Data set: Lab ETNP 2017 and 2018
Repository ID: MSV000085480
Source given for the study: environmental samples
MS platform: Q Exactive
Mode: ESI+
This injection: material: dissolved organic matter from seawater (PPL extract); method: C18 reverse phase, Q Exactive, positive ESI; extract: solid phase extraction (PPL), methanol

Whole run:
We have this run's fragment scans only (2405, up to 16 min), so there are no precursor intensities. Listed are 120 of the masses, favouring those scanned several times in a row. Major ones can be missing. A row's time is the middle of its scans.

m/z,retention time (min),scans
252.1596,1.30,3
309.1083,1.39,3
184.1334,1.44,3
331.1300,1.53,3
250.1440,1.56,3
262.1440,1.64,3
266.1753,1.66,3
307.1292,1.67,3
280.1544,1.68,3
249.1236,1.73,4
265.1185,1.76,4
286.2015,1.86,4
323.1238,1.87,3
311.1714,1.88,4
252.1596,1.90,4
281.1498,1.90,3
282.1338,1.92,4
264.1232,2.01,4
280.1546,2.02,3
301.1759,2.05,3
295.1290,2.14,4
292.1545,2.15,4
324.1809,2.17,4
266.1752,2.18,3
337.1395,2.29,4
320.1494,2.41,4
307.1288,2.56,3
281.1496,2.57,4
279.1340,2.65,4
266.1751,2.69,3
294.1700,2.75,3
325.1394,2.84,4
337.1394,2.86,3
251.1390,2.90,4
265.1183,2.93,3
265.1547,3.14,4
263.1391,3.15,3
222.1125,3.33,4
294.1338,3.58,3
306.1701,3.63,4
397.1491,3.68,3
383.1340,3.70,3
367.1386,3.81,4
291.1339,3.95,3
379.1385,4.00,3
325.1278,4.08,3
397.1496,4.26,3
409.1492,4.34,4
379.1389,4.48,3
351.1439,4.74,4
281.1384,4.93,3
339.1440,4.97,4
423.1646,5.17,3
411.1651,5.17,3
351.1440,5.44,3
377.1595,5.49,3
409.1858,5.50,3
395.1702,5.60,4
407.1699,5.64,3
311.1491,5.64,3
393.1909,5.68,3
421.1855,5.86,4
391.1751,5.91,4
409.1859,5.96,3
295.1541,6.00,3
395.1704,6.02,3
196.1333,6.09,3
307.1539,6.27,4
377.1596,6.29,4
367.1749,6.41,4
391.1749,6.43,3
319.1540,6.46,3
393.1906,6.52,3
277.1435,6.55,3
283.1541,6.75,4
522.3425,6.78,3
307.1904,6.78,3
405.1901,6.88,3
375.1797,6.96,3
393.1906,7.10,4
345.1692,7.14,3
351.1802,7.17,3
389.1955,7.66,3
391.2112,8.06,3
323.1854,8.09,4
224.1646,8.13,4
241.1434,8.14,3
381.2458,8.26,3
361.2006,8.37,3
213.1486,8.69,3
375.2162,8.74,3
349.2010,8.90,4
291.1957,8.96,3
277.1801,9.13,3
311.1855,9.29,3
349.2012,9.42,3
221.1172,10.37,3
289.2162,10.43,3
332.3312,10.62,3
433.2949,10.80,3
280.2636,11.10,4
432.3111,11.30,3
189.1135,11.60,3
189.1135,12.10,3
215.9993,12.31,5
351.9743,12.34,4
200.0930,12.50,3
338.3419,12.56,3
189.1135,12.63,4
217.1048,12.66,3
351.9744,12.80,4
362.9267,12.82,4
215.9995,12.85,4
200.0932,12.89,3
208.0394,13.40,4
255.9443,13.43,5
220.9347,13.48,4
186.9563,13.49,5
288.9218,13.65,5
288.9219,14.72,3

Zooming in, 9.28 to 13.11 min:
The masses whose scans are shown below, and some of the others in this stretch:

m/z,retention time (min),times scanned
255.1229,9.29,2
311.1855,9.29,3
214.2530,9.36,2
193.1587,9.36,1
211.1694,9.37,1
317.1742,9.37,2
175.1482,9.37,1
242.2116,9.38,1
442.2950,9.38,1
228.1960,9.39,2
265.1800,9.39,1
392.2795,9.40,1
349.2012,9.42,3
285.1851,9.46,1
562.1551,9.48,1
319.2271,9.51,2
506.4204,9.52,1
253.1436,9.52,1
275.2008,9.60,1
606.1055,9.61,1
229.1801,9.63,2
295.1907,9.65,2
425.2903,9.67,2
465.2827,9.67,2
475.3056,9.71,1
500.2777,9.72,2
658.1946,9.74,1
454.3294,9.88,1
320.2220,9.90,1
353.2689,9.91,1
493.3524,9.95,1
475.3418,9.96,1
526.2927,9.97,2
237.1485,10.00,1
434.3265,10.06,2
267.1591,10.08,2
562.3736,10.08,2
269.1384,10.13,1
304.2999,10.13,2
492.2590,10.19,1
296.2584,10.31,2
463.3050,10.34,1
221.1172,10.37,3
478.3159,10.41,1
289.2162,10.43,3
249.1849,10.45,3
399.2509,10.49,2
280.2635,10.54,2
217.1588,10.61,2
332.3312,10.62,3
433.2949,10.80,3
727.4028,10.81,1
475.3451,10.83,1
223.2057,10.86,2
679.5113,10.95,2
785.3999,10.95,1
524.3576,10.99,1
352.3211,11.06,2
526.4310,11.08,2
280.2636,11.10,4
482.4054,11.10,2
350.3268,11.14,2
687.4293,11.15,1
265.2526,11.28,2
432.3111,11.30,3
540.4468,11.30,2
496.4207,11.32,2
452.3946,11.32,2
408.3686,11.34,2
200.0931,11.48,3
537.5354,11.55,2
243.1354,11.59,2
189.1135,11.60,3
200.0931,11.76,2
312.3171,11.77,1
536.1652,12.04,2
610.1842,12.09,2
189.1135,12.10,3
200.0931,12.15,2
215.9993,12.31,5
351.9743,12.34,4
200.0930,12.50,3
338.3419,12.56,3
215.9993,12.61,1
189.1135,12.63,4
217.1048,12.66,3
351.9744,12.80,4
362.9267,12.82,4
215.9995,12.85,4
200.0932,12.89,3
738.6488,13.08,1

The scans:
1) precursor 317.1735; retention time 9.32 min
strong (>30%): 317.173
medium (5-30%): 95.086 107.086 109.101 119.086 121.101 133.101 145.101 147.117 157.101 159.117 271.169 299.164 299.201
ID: Composition C19H25O4+; not identified further. (p = 1.00).
Annotated peaks: 95.086: C7H11+; 107.086: C8H11+; 109.101: C8H13+; 119.086: C9H11+; 147.117: C11H15+; 157.101: C12H13+; 159.117: C12H15+; 271.169: C18H23O2+ loss of CH2O2; 299.164: C19H23O3+ loss of H2O; 317.173: C19H25O4+ (precursor)

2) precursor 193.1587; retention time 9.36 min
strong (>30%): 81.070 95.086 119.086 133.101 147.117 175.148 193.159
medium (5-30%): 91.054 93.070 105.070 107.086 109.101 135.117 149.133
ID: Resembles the [M+H]+ spectrum of b-Caryophyllene oxide (C=C1CCC2OC2(C)CCC2C1CC2(C)C, m/z 221.1900); the precursor differs by -C2H4. So [M+H]+ of C13H20O. Treat the relationship as a lead only.
Annotated peaks: 81.070: C6H9+; 91.054: C7H7+; 93.070: C7H9+; 95.086: C7H11+ loss of C6H10O; 105.070: C8H9+ loss of C5H12O; 107.086: C8H11+ loss of C5H10O; 109.101: C8H13+ loss of C5H8O; 119.086: C9H11+ loss of C4H10O; 135.117: C10H15+ loss of C3H6O; 147.117: C11H15+ loss of C2H6O; 149.133: C11H17+ loss of C2H4O; 175.148: C13H19+ loss of H2O; 193.159: C13H21O+ (precursor)

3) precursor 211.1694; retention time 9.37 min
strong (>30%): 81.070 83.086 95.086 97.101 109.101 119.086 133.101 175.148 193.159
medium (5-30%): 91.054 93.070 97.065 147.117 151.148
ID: Level 3: related to the [M+H-H2O]+ ion of 3-hydroxylauric acid, CCCCCCCCCC(O)CC(=O)O, with +C (+12.0000 Da). That gives C13H23O2+. Treat the relationship as a lead only.
Annotated peaks: 81.070: C6H9+; 83.086: C6H11+; 91.054: C7H7+; 93.070: C7H9+; 95.086: C7H11+; 97.065: C6H9O+; 97.101: C7H13+; 109.101: C8H13+; 147.117: C11H15+; 151.148: C11H19+ loss of C2H4O2; 175.148: C13H19+ loss of 2 H2O; 193.159: C13H21O+ loss of H2O

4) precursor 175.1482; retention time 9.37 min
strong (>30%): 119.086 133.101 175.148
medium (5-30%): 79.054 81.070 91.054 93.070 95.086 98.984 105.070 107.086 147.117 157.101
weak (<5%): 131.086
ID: Elutes with scan 2, and the two masses fit one molecule, C13H20O, as [M+H]+ there and [M+H-H2O]+ here. So this ion is probably C13H19+.
Possible structures for C13H20O [M+H-H2O]+ (probability): 2,5,5-trimethyl-1,3,6,7-tetrahydronaphthalen-2-ol, CC1(O)CC=C2C(=CCCC2(C)C)C1 (0.12); CC1=CC2=CC(O)CC(C)(C)C2CC1 (in silico) (0.03); other (0.85)
Annotated peaks: 79.054: C6H7+ loss of C7H12; 81.070: C6H9+ loss of C7H10; 91.054: C7H7+ loss of C6H12; 93.070: C7H9+ loss of C6H10; 95.086: C7H11+ loss of C6H8; 105.070: C8H9+ loss of C5H10; 107.086: C8H11+ loss of C5H8; 119.086: C9H11+ loss of C4H8; 131.086: C10H11+ loss of C3H8; 147.117: C11H15+ loss of C2H4; 175.148: C13H19+ (precursor)

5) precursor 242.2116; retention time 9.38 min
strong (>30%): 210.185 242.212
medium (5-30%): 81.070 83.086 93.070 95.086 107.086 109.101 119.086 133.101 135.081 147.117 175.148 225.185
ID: Composition C14H28NO2+; not identified further. (p = 1.00).
Annotated peaks: 81.070: C6H9+; 83.086: C6H11+; 93.070: C7H9+; 95.086: C7H11+; 107.086: C8H11+; 109.101: C8H13+; 119.086: C9H11+; 147.117: C11H15+; 175.148: C13H19+; 210.185: C13H24NO+ loss of CH4O; 225.185: C14H25O2+ loss of NH3; 242.212: C14H28NO2+ (precursor)

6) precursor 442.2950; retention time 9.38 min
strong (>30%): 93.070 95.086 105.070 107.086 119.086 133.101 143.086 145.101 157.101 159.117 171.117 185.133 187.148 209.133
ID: Composition C27H40NO4+; not identified further. (p = 0.95).
Annotated peaks: 93.070: C7H9+; 95.086: C7H11+; 105.070: C8H9+; 107.086: C8H11+; 119.086: C9H11+; 143.086: C11H11+; 157.101: C12H13+; 159.117: C12H15+; 171.117: C13H15+; 185.133: C14H17+; 187.148: C14H19+; 209.133: C16H17+

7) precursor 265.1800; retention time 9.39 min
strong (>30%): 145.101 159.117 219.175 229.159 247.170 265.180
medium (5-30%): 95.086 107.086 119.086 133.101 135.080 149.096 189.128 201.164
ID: Likely formula C16H24O3 ([M+H]+, ion C16H25O3+). (p = 0.90).
Annotated peaks: 95.086: C7H11+; 107.086: C8H11+; 119.086: C9H11+; 135.080: C9H11O+; 149.096: C10H13O+; 159.117: C12H15+; 189.128: C13H17O+ loss of C3H8O2; 201.164: C15H21+ loss of CH2O2 + H2O; 219.175: C15H23O+ loss of CH2O2; 229.159: C16H21O+ loss of 2 H2O; 247.170: C16H23O2+ loss of H2O; 265.180: C16H25O3+ (precursor)

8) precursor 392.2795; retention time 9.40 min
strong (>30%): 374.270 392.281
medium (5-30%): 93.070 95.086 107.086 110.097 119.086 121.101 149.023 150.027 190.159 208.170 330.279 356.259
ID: Composition C23H38NO4+; not identified further. (p = 1.00).
Annotated peaks: 93.070: C7H9+; 95.086: C7H11+; 107.086: C8H11+; 110.097: C7H12N+; 119.086: C9H11+; 149.023: C8H5O3+; 190.159: C13H20N+; 208.170: C13H22NO+; 330.279: C22H36NO+ loss of CH2O3; 356.259: C23H34NO2+ loss of 2 H2O; 374.270: C23H36NO3+ loss of H2O; 392.281: C23H38NO4+ (precursor)

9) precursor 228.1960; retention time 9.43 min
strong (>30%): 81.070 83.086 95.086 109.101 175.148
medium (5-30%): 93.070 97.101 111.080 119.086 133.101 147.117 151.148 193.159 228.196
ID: Composition C13H26NO2+; not identified further. (p = 1.00). Likely class: Fatty Acyls.
Annotated peaks: 81.070: C6H9+; 83.086: C6H11+; 93.070: C7H9+; 95.086: C7H11+; 97.101: C7H13+; 109.101: C8H13+; 111.080: C7H11O+; 119.086: C9H11+; 147.117: C11H15+; 151.148: C11H19+ loss of C2H7NO2; 175.148: C13H19+ loss of 2 H2O + NH3; 193.159: C13H21O+ loss of H2O + NH3; 228.196: C13H26NO2+ (precursor)

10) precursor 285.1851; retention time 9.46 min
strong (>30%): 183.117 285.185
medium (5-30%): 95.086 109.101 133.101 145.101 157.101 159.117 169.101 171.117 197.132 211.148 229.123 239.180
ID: Composition C19H25O2+; not identified further. (p = 0.99).
Annotated peaks: 95.086: C7H11+; 109.101: C8H13+; 157.101: C12H13+; 159.117: C12H15+; 169.101: C13H13+; 171.117: C13H15+; 183.117: C14H15+; 197.132: C15H17+ loss of C4H8O2; 211.148: C16H19+ loss of C3H6O2; 229.123: C15H17O2+ loss of C4H8; 239.180: C18H23+ loss of CH2O2; 285.185: C19H25O2+ (precursor)

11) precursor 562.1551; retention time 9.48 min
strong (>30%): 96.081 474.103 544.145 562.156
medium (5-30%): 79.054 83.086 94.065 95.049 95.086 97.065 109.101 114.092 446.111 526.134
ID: Precursor ion composition C26H28NO13+; no structure assigned.
Annotated peaks: 79.054: C6H7+; 83.086: C6H11+; 94.065: C6H8N+; 95.049: C6H7O+; 95.086: C7H11+; 96.081: C6H10N+; 97.065: C6H9O+; 109.101: C8H13+; 114.092: C6H12NO+; 474.103: C22H20NO11+ loss of C4H8O2; 526.134: C26H24NO11+ loss of 2 H2O; 544.145: C26H26NO12+ loss of H2O; 562.156: C26H28NO13+ (precursor)

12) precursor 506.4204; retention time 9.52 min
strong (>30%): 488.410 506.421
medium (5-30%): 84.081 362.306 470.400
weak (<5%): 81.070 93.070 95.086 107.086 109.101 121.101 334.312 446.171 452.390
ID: Composition C31H56NO4+; not identified further. (p = 0.90).
Annotated peaks: 81.070: C6H9+; 84.081: C5H10N+; 362.306: C23H40NO2+; 452.390: C31H50NO+ loss of 3 H2O; 470.400: C31H52NO2+ loss of 2 H2O; 488.410: C31H54NO3+ loss of H2O; 506.421: C31H56NO4+ (precursor)

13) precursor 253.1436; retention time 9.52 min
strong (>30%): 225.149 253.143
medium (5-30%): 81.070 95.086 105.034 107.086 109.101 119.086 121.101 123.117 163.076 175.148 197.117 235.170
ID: Composition C14H21O4+; not identified further. (p = 0.97).
Annotated peaks: 81.070: C6H9+; 95.086: C7H11+; 105.034: C7H5O+; 107.086: C8H11+; 109.101: C8H13+; 119.086: C9H11+; 123.117: C9H15+; 163.076: C10H11O2+ loss of C4H10O2; 175.148: C13H19+ loss of CH2O4; 197.117: C11H17O3+ loss of C3H4O; 225.149: C13H21O3+ loss of CO; 253.143: C14H21O4+ (precursor)

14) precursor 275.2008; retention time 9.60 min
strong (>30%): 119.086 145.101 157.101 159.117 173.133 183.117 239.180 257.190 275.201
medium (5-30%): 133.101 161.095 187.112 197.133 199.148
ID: Composition C18H27O2+; not identified further. (p = 1.00).
Annotated peaks: 119.086: C9H11+; 157.101: C12H13+; 159.117: C12H15+; 173.133: C13H17+; 187.112: C13H15O+ loss of C5H12O; 197.133: C15H17+; 199.148: C15H19+ loss of C3H8O2; 239.180: C18H23+ loss of 2 H2O; 257.190: C18H25O+ loss of H2O; 275.201: C18H27O2+ (precursor)

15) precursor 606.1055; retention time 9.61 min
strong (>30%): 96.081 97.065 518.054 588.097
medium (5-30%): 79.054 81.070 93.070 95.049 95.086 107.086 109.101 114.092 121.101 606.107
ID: By mass alone: 114.092 C6H12NO+, 109.101 C8H13+, 107.086 C8H11+, 97.065 C6H9O+, 96.081 C6H10N+, 95.086 C7H11+, 95.049 C6H7O+, 93.070 C7H9+, 81.070 C6H9+, 79.054 C6H7+. Candidate ion formulas, none certain: C19H29NO19P+ 0.41. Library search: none.

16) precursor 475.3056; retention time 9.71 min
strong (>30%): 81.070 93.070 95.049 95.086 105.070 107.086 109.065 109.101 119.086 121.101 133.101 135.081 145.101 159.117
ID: Composition C28H43O6+; not identified further. (p = 1.00).
Possible structures for C28H42O6 [M+H]+ (probability): Ambruticin, CCC1OC(C(C)=CC(C)C=CC2C(C)C2C=CC2OC(CC(=O)O)CC(O)C2O)CC=C1C (0.34); other (0.66)
Annotated peaks: 81.070: C6H9+; 93.070: C7H9+; 95.049: C6H7O+; 95.086: C7H11+; 105.070: C8H9+; 107.086: C8H11+; 109.065: C7H9O+; 109.101: C8H13+; 119.086: C9H11+; 135.081: C9H11O+; 159.117: C12H15+

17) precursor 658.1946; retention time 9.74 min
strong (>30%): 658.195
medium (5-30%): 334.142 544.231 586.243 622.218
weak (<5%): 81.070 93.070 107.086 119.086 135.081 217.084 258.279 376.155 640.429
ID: Losses from the precursor: HCl to 622.218. By mass alone: 135.081 C9H11O+, 119.086 C9H11+, 107.086 C8H11+, 93.070 C7H9+, 81.070 C6H9+. No formula scored well. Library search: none.

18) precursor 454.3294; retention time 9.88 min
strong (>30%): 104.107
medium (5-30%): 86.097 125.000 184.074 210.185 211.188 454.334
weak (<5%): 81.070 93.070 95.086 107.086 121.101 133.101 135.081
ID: Likely formula C22H48NO6P ([M+H]+, ion C22H49NO6P+). (p = 0.95).
Annotated peaks: 86.097: C5H12N+; 95.086: C7H11+; 104.107: C5H14NO+; 125.000: C2H6O4P+; 184.074: C5H15NO4P+; 210.185: C13H24NO+; 454.334: C22H49NO6P+ (precursor)

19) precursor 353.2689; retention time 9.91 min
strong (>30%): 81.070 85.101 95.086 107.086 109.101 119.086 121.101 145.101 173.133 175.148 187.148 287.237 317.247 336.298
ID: Likely formula C21H36O4 ([M+H]+, ion C21H37O4+). (p = 0.83).
Annotated peaks: 81.070: C6H9+; 85.101: C6H13+; 95.086: C7H11+; 107.086: C8H11+; 109.101: C8H13+; 119.086: C9H11+; 173.133: C13H17+; 175.148: C13H19+; 187.148: C14H19+; 287.237: C20H31O+; 317.247: C21H33O2+ loss of 2 H2O

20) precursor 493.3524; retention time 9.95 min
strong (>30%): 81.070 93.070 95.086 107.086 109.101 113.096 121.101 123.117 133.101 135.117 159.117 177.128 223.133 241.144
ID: Composition C29H49O6+; not identified further. (p = 1.00).
Annotated peaks: 81.070: C6H9+; 93.070: C7H9+; 95.086: C7H11+; 107.086: C8H11+; 109.101: C8H13+; 113.096: C7H13O+; 123.117: C9H15+; 135.117: C10H15+; 159.117: C12H15+; 177.128: C12H17O+; 223.133: C13H19O3+; 241.144: C13H21O4+

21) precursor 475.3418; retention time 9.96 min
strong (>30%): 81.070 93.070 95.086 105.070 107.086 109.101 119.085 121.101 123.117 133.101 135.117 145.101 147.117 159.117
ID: Tentative composition C29H47O5+. (p = 0.90).
Annotated peaks: 81.070: C6H9+; 93.070: C7H9+; 95.086: C7H11+; 105.070: C8H9+; 107.086: C8H11+; 109.101: C8H13+; 119.085: C9H11+; 123.117: C9H15+; 135.117: C10H15+; 147.117: C11H15+; 159.117: C12H15+

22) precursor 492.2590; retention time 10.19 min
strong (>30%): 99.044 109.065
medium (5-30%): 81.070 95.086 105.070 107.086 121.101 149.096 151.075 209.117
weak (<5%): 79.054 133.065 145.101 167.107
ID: Tentative composition C26H38NO8+. (p = 0.86).
Annotated peaks: 79.054: C6H7+; 81.070: C6H9+; 95.086: C7H11+; 99.044: C5H7O2+; 105.070: C8H9+; 107.086: C8H11+; 109.065: C7H9O+; 133.065: C9H9O+; 149.096: C10H13O+; 151.075: C9H11O2+; 209.117: C12H17O3+

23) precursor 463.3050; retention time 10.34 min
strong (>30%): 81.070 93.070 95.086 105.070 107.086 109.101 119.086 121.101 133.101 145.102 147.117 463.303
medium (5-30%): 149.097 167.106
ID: Composition C27H43O6+; not identified further. A better scan would help confirm this. (p = 0.97).
Annotated peaks: 81.070: C6H9+; 93.070: C7H9+; 95.086: C7H11+; 105.070: C8H9+; 107.086: C8H11+; 109.101: C8H13+; 119.086: C9H11+; 147.117: C11H15+; 149.097: C10H13O+; 167.106: C10H15O2+; 463.303: C27H43O6+ (precursor)

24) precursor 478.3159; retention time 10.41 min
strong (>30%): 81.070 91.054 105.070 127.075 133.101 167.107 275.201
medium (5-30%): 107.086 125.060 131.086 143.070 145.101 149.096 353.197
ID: Likely formula C27H40O6 ([M+NH4]+, ion C27H44NO6+). (p = 0.87).
Annotated peaks: 81.070: C6H9+; 91.054: C7H7+; 105.070: C8H9+; 107.086: C8H11+; 125.060: C7H9O2+; 127.075: C7H11O2+; 131.086: C10H11+; 143.070: C7H11O3+; 149.096: C10H13O+; 167.107: C10H15O2+; 275.201: C18H27O2+; 353.197: C19H29O6+

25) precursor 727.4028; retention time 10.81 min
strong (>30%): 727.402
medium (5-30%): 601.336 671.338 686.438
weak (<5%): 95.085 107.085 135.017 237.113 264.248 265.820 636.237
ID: Tentative composition C39H60NaO11+. (p = 0.60).
Annotated peaks: 95.085: C7H11+; 107.085: C8H11+; 237.113: C13H17O4+; 671.338: C35H52NaO11+ loss of C4H8; 727.402: C39H60NaO11+ (precursor)

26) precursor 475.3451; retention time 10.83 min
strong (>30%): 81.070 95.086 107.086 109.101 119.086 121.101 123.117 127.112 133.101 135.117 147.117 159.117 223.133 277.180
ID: Candidate ion formulas, none certain: C26H51O5S+ 0.61. If right, neutral C26H50O5S, [M+H]+. Assuming C26H51O5S+: fragments: 223.133 C13H19O3+, 159.117 C12H15+, 147.117 C11H15+, 135.117 C10H15+, 127.112 C8H15O+, 123.117 C9H15+, 119.086 C9H11+, 109.101 C8H13+, 107.086 C8H11+, 95.086 C7H11+, 81.070 C6H9+. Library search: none.

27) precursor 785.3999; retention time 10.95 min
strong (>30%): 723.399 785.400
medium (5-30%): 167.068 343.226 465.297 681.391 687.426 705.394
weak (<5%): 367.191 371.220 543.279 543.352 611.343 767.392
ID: Losses from the precursor: H2O to 767.392. No formula scored well. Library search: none.

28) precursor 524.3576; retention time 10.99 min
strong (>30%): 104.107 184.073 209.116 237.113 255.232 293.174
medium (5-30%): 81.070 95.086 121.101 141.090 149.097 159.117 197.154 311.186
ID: By mass alone: 159.117 C12H15+, 104.107 C5H14NO+, 95.086 C7H11+, 81.070 C6H9+. No formula scored well. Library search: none.

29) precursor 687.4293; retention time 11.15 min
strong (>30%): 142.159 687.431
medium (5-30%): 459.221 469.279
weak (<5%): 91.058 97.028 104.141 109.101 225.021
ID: By mass alone: 142.159 C9H20N+, 109.101 C8H13+, 97.028 C5H5O2+. No formula scored well. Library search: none.

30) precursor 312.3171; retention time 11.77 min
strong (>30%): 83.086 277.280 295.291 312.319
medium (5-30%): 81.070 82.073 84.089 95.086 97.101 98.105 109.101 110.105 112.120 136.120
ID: Losses from the precursor: NH3 to 295.291, H2O + NH3 to 277.280. By mass alone: 109.101 C8H13+, 97.101 C7H13+, 95.086 C7H11+, 83.086 C6H11+, 81.070 C6H9+. No formula scored well. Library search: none.

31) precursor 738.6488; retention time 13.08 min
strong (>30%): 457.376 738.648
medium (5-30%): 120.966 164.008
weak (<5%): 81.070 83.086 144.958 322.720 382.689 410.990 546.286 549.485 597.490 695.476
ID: By mass alone: 83.086 C6H11+, 81.070 C6H9+. No formula scored well. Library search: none.

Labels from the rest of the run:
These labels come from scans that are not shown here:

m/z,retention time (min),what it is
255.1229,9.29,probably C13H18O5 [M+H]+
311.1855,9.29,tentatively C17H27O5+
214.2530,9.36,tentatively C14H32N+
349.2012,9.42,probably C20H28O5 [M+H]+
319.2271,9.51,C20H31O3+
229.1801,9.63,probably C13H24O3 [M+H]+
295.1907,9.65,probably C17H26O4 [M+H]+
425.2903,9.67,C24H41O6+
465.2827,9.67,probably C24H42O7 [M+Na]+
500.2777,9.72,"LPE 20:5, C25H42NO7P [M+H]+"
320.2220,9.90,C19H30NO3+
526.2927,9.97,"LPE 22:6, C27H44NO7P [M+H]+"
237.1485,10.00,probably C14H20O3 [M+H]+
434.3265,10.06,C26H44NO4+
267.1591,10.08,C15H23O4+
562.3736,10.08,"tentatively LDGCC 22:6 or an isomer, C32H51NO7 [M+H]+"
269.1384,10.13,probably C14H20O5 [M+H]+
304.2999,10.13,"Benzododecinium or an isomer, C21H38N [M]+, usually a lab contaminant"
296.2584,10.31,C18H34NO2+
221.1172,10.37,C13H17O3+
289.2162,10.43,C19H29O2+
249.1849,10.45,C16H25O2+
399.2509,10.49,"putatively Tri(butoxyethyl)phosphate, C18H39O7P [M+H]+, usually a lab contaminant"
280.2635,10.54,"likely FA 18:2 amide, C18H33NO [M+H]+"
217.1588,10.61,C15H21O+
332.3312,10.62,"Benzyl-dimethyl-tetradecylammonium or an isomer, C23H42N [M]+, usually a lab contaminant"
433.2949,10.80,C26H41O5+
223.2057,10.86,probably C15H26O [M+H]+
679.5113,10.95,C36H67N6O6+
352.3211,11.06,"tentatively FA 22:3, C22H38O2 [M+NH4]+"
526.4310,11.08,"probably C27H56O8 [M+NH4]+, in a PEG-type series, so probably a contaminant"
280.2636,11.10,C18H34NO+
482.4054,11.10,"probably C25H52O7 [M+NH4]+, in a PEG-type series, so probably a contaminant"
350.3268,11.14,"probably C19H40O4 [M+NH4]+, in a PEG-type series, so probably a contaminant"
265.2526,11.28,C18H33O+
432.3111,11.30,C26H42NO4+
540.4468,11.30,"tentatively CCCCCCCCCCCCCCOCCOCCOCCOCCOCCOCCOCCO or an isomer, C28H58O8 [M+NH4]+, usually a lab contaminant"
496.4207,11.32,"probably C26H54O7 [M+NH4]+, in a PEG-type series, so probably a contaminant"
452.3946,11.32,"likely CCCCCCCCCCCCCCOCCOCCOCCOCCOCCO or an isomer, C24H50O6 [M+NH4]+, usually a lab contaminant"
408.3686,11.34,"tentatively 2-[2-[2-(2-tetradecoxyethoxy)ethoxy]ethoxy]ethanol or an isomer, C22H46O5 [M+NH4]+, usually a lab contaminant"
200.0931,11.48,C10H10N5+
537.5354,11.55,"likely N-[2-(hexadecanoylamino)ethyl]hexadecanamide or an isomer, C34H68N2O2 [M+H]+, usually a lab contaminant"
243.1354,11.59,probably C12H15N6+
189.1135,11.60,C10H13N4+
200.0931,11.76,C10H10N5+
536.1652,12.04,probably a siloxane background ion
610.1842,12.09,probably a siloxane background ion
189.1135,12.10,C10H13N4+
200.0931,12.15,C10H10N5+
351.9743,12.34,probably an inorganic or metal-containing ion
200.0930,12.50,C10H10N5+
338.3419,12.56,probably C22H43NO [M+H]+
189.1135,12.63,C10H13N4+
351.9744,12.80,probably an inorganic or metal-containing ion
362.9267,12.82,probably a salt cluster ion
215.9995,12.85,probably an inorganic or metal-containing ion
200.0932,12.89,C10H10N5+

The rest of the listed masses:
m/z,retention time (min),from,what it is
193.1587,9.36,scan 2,probably C13H20O [M+H]+
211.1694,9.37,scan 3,C13H23O2+
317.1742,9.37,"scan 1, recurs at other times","C19H25O4+ (perhaps background, or a peak's tail)"
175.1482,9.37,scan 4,C13H19+
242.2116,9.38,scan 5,C14H28NO2+
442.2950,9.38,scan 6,C27H40NO4+
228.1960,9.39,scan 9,C13H26NO2+
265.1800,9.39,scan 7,probably C16H24O3 [M+H]+
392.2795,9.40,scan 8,C23H38NO4+
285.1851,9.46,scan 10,C19H25O2+
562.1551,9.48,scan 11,C26H28NO13+
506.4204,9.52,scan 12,C31H56NO4+
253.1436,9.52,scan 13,C14H21O4+
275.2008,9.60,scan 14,C18H27O2+
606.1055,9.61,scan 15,unlabelled
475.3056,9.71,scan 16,C28H43O6+
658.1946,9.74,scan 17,unlabelled
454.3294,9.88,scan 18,probably C22H48NO6P [M+H]+
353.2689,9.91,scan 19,probably C21H36O4 [M+H]+
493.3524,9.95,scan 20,C29H49O6+
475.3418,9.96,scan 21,tentatively C29H47O5+
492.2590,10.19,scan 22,tentatively C26H38NO8+
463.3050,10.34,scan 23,probably C27H43O6+
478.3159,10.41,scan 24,probably C27H40O6 [M+NH4]+
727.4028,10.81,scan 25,tentatively C39H60NaO11+
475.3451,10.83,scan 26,unlabelled
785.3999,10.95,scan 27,unlabelled
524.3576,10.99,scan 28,unlabelled
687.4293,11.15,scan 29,unlabelled
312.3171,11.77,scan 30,unlabelled
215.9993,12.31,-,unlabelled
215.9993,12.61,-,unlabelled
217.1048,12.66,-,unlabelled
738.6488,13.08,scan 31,unlabelled